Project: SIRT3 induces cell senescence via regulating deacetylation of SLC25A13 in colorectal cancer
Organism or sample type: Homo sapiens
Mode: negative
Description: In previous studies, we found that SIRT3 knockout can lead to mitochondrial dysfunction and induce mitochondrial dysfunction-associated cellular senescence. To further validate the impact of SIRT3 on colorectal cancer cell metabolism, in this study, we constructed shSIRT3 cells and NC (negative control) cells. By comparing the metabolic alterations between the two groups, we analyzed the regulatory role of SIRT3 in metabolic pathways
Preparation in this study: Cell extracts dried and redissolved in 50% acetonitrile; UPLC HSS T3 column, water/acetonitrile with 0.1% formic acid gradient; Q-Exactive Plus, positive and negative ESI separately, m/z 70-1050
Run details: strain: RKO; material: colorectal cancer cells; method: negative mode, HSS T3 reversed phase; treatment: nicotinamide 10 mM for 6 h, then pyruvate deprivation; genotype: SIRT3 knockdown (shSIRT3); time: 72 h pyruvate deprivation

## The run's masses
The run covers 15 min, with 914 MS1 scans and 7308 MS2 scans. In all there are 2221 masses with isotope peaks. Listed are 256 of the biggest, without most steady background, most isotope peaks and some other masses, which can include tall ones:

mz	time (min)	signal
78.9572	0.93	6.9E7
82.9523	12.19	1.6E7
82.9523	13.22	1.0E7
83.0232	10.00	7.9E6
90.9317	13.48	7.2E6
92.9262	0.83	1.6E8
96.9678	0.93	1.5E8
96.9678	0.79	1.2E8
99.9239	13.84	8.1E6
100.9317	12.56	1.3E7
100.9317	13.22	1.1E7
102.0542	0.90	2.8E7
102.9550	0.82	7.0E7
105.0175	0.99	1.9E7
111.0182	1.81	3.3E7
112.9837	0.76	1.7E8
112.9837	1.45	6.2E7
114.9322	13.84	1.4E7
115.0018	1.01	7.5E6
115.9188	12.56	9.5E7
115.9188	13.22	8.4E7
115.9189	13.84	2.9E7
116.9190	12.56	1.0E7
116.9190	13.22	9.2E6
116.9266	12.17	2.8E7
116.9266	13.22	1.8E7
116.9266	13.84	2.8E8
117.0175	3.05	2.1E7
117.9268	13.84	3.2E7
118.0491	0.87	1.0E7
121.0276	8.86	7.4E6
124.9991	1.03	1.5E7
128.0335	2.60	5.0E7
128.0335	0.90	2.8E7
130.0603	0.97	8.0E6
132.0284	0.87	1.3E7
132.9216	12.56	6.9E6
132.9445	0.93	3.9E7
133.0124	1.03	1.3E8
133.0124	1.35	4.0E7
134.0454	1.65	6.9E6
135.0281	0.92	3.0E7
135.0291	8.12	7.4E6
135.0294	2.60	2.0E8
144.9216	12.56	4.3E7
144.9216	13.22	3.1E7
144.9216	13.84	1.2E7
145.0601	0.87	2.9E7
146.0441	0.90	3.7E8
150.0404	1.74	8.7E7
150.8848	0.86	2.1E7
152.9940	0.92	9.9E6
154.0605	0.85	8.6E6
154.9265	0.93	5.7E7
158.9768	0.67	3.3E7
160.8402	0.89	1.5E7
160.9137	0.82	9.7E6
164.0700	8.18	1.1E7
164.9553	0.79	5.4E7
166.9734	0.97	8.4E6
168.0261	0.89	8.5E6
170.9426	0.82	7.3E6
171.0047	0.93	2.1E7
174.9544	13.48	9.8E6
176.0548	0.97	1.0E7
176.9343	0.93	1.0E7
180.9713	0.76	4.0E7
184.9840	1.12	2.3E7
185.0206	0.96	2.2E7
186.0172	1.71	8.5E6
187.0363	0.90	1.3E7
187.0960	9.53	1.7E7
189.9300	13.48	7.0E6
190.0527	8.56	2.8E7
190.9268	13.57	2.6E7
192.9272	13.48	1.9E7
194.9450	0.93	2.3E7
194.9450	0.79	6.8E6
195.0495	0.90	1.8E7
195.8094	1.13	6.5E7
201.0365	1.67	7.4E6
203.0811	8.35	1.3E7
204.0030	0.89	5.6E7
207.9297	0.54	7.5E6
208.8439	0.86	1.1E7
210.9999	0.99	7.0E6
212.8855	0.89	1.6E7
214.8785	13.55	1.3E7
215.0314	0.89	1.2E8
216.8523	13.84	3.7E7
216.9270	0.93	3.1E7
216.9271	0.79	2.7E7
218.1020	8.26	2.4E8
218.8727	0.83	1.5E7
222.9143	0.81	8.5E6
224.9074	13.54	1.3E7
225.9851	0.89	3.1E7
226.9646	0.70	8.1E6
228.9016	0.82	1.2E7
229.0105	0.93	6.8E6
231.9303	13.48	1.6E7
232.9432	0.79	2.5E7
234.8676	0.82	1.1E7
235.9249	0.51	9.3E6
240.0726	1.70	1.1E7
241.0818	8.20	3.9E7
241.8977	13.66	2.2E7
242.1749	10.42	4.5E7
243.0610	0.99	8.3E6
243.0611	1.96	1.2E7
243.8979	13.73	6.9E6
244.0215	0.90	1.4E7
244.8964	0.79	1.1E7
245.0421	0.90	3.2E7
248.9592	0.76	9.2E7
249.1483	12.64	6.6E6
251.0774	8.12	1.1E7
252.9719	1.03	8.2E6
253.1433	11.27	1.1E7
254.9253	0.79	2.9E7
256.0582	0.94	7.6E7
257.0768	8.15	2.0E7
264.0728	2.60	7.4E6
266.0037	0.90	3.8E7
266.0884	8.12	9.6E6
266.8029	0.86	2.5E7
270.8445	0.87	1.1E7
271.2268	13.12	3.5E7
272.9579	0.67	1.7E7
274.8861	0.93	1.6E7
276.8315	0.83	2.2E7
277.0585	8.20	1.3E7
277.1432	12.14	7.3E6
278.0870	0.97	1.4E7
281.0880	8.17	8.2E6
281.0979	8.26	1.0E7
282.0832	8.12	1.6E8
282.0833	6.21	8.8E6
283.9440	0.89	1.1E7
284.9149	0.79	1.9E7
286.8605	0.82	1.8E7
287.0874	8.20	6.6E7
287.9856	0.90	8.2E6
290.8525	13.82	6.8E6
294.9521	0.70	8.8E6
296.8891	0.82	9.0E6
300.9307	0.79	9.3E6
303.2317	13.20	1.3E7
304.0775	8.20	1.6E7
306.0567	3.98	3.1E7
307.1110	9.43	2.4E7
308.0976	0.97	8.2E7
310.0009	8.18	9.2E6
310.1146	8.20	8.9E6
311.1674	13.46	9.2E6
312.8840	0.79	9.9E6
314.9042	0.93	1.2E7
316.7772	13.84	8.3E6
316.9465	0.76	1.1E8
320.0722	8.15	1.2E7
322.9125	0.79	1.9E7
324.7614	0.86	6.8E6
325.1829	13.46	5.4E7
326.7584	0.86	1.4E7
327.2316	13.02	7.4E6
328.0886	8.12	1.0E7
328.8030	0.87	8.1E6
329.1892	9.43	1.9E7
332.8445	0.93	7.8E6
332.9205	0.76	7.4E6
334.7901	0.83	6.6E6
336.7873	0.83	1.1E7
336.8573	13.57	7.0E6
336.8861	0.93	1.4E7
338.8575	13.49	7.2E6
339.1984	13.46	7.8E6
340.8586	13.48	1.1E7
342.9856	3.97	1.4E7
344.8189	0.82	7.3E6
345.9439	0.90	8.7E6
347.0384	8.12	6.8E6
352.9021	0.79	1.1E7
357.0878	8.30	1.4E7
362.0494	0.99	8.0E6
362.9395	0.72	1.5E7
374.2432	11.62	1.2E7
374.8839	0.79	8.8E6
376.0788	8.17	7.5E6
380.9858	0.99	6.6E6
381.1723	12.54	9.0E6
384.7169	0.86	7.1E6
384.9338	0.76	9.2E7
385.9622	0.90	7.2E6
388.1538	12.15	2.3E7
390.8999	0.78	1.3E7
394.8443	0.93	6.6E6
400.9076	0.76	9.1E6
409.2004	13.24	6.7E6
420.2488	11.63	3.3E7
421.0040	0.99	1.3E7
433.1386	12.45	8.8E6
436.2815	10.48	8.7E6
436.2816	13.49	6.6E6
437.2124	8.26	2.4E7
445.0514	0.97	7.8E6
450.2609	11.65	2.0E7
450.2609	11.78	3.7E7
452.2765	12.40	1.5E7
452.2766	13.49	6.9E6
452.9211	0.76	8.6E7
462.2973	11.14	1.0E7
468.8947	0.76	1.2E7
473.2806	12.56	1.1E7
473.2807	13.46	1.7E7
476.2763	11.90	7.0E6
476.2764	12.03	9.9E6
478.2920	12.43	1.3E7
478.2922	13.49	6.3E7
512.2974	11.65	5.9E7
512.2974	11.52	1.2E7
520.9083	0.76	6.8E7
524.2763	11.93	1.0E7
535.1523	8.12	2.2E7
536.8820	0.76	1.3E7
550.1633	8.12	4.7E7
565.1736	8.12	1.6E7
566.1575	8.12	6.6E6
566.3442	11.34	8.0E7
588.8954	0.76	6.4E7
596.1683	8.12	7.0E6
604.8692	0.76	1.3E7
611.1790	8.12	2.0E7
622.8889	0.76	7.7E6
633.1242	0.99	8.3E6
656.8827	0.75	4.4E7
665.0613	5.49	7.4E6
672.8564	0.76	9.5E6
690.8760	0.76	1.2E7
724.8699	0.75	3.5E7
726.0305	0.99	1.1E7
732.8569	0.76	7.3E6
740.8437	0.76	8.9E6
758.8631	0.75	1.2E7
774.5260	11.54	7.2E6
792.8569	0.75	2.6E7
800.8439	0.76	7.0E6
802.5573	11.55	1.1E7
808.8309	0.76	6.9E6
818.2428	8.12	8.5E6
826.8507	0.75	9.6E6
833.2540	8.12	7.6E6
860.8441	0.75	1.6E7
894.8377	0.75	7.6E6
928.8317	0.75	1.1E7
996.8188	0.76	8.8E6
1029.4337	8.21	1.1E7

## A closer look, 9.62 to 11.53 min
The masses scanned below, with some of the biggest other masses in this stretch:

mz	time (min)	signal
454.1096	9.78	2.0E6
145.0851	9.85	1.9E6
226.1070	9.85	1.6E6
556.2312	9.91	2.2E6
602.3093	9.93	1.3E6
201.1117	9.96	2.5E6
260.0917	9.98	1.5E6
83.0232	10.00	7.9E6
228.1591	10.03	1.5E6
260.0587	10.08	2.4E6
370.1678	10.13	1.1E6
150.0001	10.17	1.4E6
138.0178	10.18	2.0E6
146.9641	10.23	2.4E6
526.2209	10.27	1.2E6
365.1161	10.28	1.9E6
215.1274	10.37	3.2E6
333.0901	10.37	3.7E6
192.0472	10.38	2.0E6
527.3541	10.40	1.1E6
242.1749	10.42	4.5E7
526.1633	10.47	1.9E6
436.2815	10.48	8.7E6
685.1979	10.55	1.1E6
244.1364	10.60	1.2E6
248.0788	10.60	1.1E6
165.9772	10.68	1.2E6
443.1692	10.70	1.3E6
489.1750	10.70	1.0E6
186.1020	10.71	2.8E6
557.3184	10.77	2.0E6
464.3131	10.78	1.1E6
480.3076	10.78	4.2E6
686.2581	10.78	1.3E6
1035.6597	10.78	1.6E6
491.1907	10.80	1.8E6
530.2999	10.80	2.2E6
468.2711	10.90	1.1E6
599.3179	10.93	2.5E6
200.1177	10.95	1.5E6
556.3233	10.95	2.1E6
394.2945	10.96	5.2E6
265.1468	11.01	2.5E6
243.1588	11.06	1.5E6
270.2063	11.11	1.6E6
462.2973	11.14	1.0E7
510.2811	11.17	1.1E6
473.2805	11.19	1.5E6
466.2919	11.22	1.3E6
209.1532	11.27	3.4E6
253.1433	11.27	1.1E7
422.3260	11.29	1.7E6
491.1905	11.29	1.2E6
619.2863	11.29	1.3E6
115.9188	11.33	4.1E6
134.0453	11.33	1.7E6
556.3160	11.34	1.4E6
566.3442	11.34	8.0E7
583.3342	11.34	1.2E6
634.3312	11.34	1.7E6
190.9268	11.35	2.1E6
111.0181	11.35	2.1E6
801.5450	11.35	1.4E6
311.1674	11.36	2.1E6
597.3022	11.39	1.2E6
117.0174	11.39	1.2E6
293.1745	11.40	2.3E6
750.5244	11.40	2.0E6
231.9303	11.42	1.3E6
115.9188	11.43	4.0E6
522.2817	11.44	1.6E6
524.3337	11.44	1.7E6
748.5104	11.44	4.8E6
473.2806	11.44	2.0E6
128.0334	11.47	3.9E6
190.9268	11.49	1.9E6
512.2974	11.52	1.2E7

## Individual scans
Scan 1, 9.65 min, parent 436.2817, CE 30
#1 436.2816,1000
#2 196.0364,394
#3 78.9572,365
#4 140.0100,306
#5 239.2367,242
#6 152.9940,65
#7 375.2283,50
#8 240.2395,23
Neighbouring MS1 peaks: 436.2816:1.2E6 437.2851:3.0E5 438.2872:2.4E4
The ion is C21H43NO6P-. Likely class: Glycerophospholipids.
Peaks:
- 140.0100 C2H7NO4P-
- 152.9940 C3H6O5P-
- 196.0364 C5H11NO5P-
- 239.2367 C16H31O-
- 375.2283 C19H36O5P- loss of C2H7NO
- 436.2816 C21H43NO6P- precursor

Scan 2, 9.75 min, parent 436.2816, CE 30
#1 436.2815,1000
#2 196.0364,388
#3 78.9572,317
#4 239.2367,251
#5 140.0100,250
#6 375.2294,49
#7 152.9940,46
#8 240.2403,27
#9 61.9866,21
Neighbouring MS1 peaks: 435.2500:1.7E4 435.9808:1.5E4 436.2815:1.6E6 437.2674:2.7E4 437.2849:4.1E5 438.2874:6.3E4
The ion is C21H43NO6P-. Likely class: Glycerophospholipids.
Peaks:
- 140.0100 C2H7NO4P-
- 152.9940 C3H6O5P-
- 196.0364 C5H11NO5P-
- 239.2367 C16H31O-
- 375.2294 C19H36O5P- loss of C2H7NO
- 436.2815 C21H43NO6P- precursor

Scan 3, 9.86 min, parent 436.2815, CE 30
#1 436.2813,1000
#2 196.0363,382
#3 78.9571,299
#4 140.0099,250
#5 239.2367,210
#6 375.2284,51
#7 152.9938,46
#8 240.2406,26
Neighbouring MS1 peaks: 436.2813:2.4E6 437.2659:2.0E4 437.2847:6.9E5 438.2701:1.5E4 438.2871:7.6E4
The ion is C21H43NO6P-. Likely class: Glycerophospholipids.
Peaks:
- 196.0363 C5H11NO5P-
- 239.2367 C16H31O-
- 375.2284 C19H36O5P- loss of C2H7NO
- 436.2813 C21H43NO6P- precursor

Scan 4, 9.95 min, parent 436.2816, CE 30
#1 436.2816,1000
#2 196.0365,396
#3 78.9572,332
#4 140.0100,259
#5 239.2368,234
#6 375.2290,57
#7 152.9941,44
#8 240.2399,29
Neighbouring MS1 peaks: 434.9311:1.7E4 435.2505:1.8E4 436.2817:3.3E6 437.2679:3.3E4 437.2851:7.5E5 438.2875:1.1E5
The ion is C21H43NO6P-. Likely class: Glycerophospholipids.
Peaks:
- 140.0100 C2H7NO4P-
- 152.9941 C3H6O5P-
- 196.0365 C5H11NO5P-
- 239.2368 C16H31O-
- 375.2290 C19H36O5P- loss of C2H7NO
- 436.2816 C21H43NO6P- precursor

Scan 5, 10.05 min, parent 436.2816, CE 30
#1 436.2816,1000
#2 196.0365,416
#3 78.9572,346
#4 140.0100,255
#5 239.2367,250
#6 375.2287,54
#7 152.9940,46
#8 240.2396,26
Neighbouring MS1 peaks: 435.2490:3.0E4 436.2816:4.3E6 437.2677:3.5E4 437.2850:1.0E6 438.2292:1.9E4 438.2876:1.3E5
The ion is C21H43NO6P-. Likely class: Glycerophospholipids.
Peaks:
- 140.0100 C2H7NO4P-
- 152.9940 C3H6O5P-
- 196.0365 C5H11NO5P-
- 239.2367 C16H31O-
- 375.2287 C19H36O5P- loss of C2H7NO
- 436.2816 C21H43NO6P- precursor

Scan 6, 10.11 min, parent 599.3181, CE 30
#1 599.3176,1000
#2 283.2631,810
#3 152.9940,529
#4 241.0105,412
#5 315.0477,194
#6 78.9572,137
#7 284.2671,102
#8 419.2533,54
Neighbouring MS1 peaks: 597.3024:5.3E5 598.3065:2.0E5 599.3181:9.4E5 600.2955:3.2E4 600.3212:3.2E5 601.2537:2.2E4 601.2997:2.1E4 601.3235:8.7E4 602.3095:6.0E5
LPI 18:0, C27H53O12P, [M-H]-; lysophosphatidylinositol by its class-specific fragments. The spectrum gives chain length, not branching or attachment site.
Peaks:
- 152.9940 C3H6O5P-
- 241.0105 C6H10O8P-
- 283.2631 C18H35O2-
- 419.2533 C21H40O6P-
- 599.3176 C27H52O12P- precursor

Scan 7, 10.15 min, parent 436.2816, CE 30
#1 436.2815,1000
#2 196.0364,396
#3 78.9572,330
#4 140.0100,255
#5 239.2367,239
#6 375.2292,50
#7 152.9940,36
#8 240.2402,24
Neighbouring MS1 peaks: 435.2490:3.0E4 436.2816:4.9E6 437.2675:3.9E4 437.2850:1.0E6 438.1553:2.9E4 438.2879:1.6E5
The ion is C21H43NO6P-. Likely class: Glycerophospholipids.
Peaks:
- 140.0100 C2H7NO4P-
- 152.9940 C3H6O5P-
- 196.0364 C5H11NO5P-
- 239.2367 C16H31O-
- 375.2292 C19H36O5P- loss of C2H7NO
- 436.2815 C21H43NO6P- precursor

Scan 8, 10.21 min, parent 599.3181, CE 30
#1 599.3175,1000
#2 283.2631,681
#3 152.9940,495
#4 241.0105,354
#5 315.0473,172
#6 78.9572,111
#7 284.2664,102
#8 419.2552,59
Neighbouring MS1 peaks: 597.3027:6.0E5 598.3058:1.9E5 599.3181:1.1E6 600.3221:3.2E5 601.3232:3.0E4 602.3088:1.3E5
LPI 18:0, C27H53O12P, [M-H]-; lysophosphatidylinositol by its class-specific fragments. The spectrum gives chain length, not branching or attachment site.
Peaks:
- 152.9940 C3H6O5P-
- 241.0105 C6H10O8P-
- 283.2631 C18H35O2-
- 315.0473 C9H16O10P-
- 419.2552 C21H40O6P-
- 599.3175 C27H52O12P- precursor

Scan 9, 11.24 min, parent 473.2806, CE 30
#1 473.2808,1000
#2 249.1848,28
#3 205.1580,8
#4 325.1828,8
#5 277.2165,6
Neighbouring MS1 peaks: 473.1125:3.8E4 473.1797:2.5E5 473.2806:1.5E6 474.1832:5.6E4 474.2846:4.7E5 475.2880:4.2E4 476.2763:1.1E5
Tentative composition C28H42O4P-. This scan alone may not settle the call.

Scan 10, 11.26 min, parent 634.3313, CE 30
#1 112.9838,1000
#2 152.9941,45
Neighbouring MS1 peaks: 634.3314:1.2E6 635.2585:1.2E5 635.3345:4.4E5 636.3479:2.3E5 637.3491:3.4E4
Tentative composition C28H54NNaO11P-. This ion alone may not settle the call. Some main peaks are unassigned, so the spectrum may be mixed.

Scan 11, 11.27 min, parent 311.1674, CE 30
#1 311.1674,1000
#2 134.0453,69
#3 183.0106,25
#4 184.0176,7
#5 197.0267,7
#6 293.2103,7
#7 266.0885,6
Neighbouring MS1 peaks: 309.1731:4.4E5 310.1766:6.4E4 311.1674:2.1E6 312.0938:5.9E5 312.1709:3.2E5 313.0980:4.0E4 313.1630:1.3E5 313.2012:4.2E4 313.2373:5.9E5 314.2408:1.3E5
The ion is C17H27O3S-.

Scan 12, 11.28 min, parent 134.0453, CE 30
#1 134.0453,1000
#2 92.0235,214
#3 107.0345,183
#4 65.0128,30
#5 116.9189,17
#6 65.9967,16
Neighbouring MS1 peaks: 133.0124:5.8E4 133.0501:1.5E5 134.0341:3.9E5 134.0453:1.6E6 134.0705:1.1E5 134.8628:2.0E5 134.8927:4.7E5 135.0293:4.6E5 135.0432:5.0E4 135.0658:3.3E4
Neutral losses: HCN to 107.0345. Formula: undetermined. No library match.

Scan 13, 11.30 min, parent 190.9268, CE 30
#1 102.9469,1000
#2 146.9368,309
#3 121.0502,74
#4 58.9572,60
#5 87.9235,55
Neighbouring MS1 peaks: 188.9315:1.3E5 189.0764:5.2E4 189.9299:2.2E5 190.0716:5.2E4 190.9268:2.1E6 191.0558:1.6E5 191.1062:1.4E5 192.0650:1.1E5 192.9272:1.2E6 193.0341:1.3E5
Reads as inorganic or metal-containing ion.

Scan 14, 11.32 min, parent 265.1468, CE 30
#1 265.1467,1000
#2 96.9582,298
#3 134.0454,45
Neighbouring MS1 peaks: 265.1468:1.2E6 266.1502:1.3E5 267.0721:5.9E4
Likely Dodecyl sulfate, CCCCCCCCCCCCOS(=O)(=O)O or a close isomer (C12H26O4S, [M-H]-).

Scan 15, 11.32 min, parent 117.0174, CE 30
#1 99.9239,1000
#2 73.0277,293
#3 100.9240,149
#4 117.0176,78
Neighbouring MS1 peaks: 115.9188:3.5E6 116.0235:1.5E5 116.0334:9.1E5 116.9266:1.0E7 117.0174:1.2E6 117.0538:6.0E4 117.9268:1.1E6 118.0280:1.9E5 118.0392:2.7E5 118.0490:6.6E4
Reads as inorganic or metal-containing ion. The spectrum may be mixed.

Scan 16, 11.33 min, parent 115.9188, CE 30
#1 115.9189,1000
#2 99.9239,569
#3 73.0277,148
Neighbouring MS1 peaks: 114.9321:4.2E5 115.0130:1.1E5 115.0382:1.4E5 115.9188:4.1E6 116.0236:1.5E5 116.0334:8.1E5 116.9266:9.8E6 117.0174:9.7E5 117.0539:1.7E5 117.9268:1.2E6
Reads as inorganic or metal-containing ion. This scan alone may not settle the call.

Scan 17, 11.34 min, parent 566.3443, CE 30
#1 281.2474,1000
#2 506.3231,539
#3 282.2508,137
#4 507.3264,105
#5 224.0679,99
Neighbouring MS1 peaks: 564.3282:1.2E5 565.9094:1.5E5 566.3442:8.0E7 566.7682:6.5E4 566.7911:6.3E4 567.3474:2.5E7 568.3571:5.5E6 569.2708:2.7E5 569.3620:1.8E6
lysophosphatidylcholine; LPC 18:1; C26H52NO7P; [M+HCOO]-. Double-bond position and branching are not determined.
Peaks:
- 224.0679 C7H15NO5P-
- 281.2474 C18H33O2-
- 506.3231 C25H49NO7P- loss of C2H4O2

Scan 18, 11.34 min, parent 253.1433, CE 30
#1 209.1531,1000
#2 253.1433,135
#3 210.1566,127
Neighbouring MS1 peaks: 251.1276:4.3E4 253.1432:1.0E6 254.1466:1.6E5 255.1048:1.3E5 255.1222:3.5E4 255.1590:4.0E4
Likely C=C1C(=O)OC(CCCCCCCC)C1C(=O)O (C14H22O4, [M-H]-).
Peaks:
- 209.1531 C13H21O2- loss of CO2
- 253.1433 C14H21O4- precursor
Structure candidates for C14H22O4 [M-H]-, most likely first:
- C=C1C(=O)OC(CCCCCCCC)C1C(=O)O (81%)
- none of these (19%)

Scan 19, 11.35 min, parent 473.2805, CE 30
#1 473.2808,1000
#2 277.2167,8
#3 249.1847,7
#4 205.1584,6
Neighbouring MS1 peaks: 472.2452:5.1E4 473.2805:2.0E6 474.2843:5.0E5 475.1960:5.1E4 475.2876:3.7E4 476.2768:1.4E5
Tentative composition C28H42O4P-. This scan alone may not settle the call.

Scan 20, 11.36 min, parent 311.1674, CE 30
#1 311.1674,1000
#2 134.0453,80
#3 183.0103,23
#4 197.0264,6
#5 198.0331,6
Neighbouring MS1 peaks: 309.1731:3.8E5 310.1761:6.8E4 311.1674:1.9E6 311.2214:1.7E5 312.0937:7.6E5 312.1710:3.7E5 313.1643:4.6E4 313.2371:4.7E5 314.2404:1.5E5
The ion is C17H27O3S-.

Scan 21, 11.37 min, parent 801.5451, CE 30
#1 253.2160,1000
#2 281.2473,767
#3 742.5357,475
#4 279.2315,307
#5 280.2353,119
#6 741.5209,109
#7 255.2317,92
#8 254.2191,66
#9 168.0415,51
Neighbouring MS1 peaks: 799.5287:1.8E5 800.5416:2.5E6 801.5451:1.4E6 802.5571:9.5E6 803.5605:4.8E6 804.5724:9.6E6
[M+HCOO]- of PC 34:3, C42H78NO8P. The selected precursor is its M+1 isotope peak.

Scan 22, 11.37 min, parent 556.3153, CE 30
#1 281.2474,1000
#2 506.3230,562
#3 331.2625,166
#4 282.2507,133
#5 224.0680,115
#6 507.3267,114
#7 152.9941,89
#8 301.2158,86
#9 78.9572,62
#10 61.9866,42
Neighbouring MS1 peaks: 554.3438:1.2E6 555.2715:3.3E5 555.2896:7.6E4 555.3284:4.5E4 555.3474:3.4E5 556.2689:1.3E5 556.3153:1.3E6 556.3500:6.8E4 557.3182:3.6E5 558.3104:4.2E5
Elutes with scan 17, and the two masses fit one molecule, C26H52NO7P, as [M+HCOO]- there and [M+Cl]- here. Tentatively the lipid LPC 18:1 (C26H52NO7P, [M+Cl]-).
Peaks:
- 281.2474 C18H33O2-
- 301.2158 C20H29O2-

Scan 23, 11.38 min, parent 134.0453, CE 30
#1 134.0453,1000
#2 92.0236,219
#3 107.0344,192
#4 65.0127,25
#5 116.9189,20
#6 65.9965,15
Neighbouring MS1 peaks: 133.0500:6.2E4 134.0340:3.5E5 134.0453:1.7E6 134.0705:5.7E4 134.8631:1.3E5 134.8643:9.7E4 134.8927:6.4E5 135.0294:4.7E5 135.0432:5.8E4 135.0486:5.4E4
Neutral losses: HCN to 107.0344. Formula: undetermined. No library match.

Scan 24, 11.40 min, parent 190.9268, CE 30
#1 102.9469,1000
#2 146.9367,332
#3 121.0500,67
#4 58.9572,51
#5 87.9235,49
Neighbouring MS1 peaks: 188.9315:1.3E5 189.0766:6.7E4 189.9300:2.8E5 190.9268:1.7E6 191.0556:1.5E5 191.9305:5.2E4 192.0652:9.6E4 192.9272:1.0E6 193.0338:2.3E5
Reads as inorganic or metal-containing ion.

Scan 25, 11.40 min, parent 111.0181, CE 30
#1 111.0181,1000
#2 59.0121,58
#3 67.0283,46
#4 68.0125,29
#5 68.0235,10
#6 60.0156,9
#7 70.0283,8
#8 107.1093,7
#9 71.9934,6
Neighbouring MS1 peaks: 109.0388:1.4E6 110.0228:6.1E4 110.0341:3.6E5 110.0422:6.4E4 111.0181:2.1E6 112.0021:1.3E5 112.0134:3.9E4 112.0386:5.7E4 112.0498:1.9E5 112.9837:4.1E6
Neutral losses: HNCO to 68.0125, CO2 to 67.0283. Formula: undetermined. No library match.

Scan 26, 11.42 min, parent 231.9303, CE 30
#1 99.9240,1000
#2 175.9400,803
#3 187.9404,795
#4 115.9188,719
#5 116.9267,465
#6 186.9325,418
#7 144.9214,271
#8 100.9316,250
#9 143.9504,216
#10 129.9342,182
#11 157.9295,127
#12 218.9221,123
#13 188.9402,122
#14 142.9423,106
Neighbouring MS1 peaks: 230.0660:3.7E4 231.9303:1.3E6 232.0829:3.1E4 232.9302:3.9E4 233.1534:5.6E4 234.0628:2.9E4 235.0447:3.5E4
Reads as inorganic or metal-containing ion.

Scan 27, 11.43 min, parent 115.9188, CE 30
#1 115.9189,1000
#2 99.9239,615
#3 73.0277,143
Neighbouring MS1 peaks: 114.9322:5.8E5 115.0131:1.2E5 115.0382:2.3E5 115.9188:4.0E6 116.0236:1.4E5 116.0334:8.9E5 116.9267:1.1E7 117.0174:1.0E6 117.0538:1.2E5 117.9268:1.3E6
Reads as inorganic or metal-containing ion. This scan alone may not settle the call.

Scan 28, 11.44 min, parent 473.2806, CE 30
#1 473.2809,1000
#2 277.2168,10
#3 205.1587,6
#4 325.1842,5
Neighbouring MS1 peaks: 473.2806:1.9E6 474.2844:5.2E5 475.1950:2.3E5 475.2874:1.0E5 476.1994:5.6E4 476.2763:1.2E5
Tentative composition C28H42O4P-. This scan alone may not settle the call.

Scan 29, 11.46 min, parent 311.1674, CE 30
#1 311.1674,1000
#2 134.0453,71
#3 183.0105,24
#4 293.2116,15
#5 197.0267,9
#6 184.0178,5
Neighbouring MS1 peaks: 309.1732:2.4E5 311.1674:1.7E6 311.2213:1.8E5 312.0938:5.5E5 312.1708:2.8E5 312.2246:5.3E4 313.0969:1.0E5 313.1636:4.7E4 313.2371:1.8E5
The ion is C17H27O3S-.

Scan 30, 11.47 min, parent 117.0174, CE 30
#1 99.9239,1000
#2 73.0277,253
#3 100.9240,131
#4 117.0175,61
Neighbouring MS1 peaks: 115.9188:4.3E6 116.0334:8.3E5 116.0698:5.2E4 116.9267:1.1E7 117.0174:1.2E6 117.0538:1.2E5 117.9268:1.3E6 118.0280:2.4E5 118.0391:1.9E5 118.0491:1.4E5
Reads as inorganic or metal-containing ion. The spectrum may be mixed.

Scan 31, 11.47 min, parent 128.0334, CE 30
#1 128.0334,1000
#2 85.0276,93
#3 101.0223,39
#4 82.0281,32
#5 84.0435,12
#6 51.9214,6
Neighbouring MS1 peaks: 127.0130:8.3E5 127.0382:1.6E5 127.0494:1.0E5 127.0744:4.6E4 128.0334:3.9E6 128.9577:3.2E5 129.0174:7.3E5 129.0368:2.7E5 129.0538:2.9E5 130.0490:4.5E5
Neutral losses: HCN to 101.0223, HNCO to 85.0276, CO2 to 84.0435, CH2O2 to 82.0281. Formula: undetermined. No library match.

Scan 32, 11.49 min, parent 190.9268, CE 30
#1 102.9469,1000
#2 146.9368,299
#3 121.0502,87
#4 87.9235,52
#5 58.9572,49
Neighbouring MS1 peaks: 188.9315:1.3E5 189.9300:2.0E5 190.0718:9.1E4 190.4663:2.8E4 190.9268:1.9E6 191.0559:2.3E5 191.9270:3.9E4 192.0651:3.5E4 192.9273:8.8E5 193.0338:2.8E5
Reads as inorganic or metal-containing ion.

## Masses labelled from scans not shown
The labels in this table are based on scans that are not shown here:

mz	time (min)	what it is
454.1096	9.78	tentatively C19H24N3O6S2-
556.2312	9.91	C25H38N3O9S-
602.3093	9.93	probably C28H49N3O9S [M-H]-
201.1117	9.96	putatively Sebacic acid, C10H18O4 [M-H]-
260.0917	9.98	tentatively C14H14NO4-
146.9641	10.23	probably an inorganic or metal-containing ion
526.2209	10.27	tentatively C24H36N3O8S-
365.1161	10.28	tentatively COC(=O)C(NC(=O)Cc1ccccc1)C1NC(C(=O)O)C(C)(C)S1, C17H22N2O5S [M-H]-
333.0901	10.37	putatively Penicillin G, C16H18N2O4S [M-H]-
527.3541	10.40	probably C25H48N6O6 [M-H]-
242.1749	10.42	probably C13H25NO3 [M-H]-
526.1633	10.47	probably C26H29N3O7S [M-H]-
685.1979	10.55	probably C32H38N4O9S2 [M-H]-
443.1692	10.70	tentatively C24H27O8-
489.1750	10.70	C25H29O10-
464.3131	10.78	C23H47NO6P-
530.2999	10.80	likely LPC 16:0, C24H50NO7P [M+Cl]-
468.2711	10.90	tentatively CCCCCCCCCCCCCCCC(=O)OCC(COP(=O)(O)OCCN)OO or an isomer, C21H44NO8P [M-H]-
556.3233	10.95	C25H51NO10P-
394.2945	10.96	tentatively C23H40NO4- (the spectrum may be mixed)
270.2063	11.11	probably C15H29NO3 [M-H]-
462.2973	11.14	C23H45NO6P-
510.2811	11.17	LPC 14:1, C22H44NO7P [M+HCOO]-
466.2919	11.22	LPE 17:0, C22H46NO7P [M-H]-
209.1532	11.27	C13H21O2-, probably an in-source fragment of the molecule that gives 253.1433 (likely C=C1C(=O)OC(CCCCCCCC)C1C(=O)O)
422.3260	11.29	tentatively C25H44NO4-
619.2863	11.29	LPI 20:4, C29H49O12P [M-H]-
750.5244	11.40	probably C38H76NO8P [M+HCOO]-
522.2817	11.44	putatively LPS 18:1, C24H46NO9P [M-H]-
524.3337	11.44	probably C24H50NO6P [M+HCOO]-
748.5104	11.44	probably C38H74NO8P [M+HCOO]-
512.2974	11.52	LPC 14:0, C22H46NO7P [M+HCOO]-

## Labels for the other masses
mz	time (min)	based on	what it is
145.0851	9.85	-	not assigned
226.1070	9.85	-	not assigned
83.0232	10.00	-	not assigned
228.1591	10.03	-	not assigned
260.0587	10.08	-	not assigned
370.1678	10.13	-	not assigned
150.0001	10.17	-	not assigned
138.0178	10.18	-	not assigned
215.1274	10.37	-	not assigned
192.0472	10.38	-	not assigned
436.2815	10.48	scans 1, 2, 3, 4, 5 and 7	C21H43NO6P-
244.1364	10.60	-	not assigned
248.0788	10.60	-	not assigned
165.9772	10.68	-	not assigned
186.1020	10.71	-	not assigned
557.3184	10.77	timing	probably [M+NO3]- of the molecule that gives 530.2999 (likely LPC 16:0)
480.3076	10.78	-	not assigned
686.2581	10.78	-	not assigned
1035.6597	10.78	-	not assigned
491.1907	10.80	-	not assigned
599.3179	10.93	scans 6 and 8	LPI 18:0, C27H53O12P [M-H]-
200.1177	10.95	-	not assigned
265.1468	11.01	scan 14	likely Dodecyl sulfate or an isomer, C12H26O4S [M-H]-, usually a lab contaminant
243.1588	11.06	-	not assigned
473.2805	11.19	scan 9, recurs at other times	tentatively C28H42O4P- (perhaps background, or a peak's tail)
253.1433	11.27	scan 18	likely C=C1C(=O)OC(CCCCCCCC)C1C(=O)O, C14H22O4 [M-H]-
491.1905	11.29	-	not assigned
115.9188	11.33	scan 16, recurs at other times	probably an inorganic or metal-containing ion (perhaps background, or a peak's tail)
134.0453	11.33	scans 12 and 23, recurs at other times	not assigned (perhaps background, or a peak's tail)
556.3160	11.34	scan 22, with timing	probably [M+Cl]- of the molecule that gives 566.3442 (LPC 18:1)
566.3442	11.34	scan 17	LPC 18:1, C26H52NO7P [M+HCOO]-
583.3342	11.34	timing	probably [M+NO3]- of the molecule that gives 566.3442 (LPC 18:1)
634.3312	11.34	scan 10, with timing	probably [M+HCOO+HCOONa]- of the molecule that gives 566.3442 (LPC 18:1)
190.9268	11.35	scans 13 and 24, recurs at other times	probably an inorganic or metal-containing ion (perhaps background, or a peak's tail)
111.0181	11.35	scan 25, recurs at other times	not assigned (perhaps background, or a peak's tail)
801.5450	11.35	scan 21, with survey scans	probably an isotope peak of 800.5416
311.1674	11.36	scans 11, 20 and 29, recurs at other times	probably C17H27O3S- (perhaps background, or a peak's tail)
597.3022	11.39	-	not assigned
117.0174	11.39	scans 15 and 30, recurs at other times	probably an inorganic or metal-containing ion (perhaps background, or a peak's tail)
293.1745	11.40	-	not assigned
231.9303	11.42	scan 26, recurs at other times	probably an inorganic or metal-containing ion (perhaps background, or a peak's tail)
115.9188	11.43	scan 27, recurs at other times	probably an inorganic or metal-containing ion (perhaps background, or a peak's tail)
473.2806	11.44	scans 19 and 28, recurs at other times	tentatively C28H42O4P- (perhaps background, or a peak's tail)
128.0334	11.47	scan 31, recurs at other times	not assigned (perhaps background, or a peak's tail)
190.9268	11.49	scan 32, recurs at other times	probably an inorganic or metal-containing ion (perhaps background, or a peak's tail)

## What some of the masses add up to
- At 10.80 min, 2 masses probably come from one molecule, likely LPC 16:0 (C24H50NO7P): 530.2999 [M+Cl]- and 557.3184 [M+NO3]-.
- At 11.27 min, 2 masses probably come from one molecule, likely C=C1C(=O)OC(CCCCCCCC)C1C(=O)O (C14H22O4): 253.1433 [M-H]- and 209.1532 fragment.
- At 11.34 min, 4 masses probably come from one molecule, LPC 18:1 (C26H52NO7P): 566.3442 [M+HCOO]-, 556.3160 [M+Cl]-, 583.3342 [M+NO3]- and 634.3312 [M+HCOO+HCOONa]-.